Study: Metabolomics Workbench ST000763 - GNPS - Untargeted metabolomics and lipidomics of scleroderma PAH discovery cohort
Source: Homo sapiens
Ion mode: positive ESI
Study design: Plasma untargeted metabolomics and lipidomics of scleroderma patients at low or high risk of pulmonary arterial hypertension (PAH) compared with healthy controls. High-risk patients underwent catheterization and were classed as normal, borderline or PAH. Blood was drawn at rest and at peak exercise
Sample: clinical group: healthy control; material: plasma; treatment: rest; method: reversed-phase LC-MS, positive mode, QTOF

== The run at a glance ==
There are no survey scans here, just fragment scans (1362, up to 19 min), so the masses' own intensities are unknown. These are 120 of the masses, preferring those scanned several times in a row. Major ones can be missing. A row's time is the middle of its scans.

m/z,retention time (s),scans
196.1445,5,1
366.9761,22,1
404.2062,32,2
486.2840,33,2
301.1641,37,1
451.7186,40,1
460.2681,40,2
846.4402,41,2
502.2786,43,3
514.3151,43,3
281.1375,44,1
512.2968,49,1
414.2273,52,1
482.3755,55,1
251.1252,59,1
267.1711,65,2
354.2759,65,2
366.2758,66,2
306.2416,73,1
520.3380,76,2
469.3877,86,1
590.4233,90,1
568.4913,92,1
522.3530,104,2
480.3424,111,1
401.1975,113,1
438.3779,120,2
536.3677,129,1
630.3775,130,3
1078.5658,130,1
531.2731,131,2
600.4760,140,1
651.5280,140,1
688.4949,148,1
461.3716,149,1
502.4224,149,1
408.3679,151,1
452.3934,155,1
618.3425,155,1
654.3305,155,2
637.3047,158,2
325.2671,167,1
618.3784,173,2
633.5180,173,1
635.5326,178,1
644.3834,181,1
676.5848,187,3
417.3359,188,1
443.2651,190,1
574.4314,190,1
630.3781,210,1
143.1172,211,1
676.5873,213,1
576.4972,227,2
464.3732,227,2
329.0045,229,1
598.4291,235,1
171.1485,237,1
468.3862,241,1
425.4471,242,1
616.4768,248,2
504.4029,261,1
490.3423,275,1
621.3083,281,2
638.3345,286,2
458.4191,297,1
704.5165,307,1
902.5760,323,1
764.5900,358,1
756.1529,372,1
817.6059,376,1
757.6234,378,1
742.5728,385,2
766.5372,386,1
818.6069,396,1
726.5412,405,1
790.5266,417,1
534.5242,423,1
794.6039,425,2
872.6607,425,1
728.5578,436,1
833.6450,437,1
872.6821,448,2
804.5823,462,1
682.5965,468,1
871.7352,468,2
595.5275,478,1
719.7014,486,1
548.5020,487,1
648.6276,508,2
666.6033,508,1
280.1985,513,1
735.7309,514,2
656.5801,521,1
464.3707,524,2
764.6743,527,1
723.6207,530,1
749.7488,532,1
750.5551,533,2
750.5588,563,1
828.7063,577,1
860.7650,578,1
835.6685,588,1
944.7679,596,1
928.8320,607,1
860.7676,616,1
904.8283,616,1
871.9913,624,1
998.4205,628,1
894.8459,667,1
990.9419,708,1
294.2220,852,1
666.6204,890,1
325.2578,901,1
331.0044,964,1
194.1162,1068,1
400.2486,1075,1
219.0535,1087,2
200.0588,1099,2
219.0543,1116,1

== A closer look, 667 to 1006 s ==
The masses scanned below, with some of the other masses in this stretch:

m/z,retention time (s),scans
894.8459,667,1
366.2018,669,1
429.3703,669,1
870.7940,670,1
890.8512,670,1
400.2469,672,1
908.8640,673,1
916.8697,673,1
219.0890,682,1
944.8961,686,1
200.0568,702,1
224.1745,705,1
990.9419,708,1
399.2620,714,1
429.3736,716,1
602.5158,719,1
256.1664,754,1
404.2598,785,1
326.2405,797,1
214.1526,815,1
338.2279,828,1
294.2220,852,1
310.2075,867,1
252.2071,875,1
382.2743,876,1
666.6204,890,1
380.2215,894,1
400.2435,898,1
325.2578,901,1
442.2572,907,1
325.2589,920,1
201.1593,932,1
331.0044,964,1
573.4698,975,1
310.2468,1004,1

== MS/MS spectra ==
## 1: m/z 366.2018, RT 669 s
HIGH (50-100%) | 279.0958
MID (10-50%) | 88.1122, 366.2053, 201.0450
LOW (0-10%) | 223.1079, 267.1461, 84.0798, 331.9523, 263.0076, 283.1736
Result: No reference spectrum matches. Formula candidates: C18H28N3O5+ 0.40. Low-mass fragments fit 88.1122 C5H14N+.

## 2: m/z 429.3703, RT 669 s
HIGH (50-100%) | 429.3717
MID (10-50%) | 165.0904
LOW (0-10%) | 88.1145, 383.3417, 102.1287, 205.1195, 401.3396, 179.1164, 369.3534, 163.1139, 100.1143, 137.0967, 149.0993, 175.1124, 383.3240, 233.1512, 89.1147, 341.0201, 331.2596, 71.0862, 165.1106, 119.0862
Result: Tentative composition C29H49O2+.

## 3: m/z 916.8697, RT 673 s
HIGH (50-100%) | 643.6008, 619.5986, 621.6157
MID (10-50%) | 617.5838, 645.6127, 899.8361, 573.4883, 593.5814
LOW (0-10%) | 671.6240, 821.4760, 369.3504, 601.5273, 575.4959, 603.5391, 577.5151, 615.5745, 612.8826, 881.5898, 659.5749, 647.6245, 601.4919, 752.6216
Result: Tentative composition C59H114NO5+.
Peaks: 369.3504 = C27H45+; 615.5745 = C41H75O3+; 617.5838 = C41H77O3+; 619.5986 = C41H79O3+; 621.6157 = C41H81O3+; 643.6008 = C43H79O3+

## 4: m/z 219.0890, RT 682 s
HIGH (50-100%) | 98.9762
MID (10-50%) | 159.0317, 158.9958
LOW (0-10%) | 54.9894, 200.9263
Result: Reads as metal adduct ion.

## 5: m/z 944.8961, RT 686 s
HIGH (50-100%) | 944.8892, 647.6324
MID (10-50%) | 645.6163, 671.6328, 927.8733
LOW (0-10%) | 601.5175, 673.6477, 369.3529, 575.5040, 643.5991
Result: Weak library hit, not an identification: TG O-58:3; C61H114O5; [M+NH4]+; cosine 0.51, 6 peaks. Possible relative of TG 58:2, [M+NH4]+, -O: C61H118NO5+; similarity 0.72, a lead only. Formula: undetermined. Mass differences fit NH3 to 927.8733.

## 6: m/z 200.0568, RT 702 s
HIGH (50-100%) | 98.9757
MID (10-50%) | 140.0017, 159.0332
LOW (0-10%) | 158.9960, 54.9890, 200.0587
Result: Reads as calcium adduct ion (CaC5H15NO3Na+).

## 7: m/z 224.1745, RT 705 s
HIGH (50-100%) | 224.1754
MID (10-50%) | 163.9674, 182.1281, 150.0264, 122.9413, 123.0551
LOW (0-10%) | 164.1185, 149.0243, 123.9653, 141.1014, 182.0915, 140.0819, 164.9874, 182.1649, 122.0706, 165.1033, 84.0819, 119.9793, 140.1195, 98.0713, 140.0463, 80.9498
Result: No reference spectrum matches. Formula: undetermined. Mass differences fit C2H2O to 182.1649, C3H6 to 182.1281. Low-mass fragments fit 122.0706 C6H8N3+.

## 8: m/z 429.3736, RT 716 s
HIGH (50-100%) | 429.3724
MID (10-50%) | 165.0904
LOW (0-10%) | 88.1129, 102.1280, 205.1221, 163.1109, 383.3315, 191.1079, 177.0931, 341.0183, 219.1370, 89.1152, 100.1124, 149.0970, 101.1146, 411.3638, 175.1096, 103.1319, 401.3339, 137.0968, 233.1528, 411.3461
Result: Ion formula C29H49O2+; adduct and structure open. A better scan would help confirm this.
Peaks: 137.0968 = C9H13O+; 149.0970 = C10H13O+; 163.1109 = C11H15O+; 165.0904 = C10H13O2+; 191.1079 = C12H15O2+; 205.1221 = C13H17O2+; 219.1370 = C14H19O2+; 383.3315 = C27H43O+; 411.3638 = C29H47O+; 429.3724 = C29H49O2+ (precursor)

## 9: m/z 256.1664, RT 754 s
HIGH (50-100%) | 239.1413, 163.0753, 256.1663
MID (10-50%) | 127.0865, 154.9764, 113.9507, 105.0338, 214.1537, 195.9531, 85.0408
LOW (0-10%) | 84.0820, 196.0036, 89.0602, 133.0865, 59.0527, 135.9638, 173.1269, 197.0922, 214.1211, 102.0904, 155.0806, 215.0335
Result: Tentative composition C12H22N3O3+. A better scan would help confirm this.

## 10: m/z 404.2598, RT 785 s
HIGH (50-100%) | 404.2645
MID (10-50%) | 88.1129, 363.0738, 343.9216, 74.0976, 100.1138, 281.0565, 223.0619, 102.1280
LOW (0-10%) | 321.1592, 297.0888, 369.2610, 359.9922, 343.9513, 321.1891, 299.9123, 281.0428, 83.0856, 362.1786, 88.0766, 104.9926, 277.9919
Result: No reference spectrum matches. Formula: undetermined. Low-mass fragments fit 102.1280 C6H16N+, 88.1129 C5H14N+, 88.0766 C4H10NO+, 83.0856 C6H11+.

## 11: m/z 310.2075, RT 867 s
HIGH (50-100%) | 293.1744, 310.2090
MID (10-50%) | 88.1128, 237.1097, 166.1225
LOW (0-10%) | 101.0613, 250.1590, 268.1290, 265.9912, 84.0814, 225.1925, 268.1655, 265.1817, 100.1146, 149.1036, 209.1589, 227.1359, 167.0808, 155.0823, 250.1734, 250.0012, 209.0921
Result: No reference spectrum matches. Formula: undetermined. Low-mass fragments fit 88.1128 C5H14N+, 84.0814 C5H10N+.

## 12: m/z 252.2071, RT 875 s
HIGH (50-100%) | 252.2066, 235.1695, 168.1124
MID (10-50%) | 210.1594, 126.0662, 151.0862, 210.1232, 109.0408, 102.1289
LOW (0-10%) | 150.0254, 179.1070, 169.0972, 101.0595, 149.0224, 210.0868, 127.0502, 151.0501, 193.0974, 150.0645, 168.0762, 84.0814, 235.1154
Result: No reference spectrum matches. Formula candidates: C14H26N3O+ 0.18. Low-mass fragments fit 84.0814 C5H10N+.

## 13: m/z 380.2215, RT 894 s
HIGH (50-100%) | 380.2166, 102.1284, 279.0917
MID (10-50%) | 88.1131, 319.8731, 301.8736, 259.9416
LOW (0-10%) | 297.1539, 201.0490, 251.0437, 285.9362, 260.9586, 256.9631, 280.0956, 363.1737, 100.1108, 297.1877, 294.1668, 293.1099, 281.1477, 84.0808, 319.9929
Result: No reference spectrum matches. Formula: undetermined. Low-mass fragments fit 102.1284 C6H16N+, 88.1131 C5H14N+.

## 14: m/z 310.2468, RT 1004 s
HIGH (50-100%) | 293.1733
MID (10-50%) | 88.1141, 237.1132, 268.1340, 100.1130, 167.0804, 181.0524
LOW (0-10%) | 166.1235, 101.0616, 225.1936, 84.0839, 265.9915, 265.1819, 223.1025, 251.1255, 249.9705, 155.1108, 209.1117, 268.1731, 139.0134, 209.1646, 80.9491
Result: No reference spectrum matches. Formula: undetermined. Low-mass fragments fit 100.1130 C6H14N+.

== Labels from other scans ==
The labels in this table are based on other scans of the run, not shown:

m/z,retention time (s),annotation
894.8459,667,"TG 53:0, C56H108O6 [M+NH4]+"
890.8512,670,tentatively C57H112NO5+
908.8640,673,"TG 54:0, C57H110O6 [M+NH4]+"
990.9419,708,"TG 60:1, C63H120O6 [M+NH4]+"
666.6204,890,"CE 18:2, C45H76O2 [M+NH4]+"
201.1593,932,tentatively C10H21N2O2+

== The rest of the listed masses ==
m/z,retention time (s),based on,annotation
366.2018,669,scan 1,unassigned
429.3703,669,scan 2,tentatively C29H49O2+
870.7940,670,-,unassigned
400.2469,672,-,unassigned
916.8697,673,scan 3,tentatively C59H114NO5+
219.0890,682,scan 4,probably a metal adduct ion
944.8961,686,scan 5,unassigned
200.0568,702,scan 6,probably a calcium adduct ion
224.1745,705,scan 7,unassigned
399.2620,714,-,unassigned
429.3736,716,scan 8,probably C29H49O2+
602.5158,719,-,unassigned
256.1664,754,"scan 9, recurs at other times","tentatively C12H22N3O3+ (perhaps background, or a peak's tail)"
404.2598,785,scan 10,unassigned
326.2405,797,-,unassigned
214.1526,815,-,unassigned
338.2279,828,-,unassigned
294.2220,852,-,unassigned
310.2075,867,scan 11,unassigned
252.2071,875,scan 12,unassigned
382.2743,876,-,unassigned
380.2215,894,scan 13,unassigned
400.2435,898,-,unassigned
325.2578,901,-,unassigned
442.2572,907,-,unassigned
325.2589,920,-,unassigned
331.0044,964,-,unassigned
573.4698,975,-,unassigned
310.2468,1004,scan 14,unassigned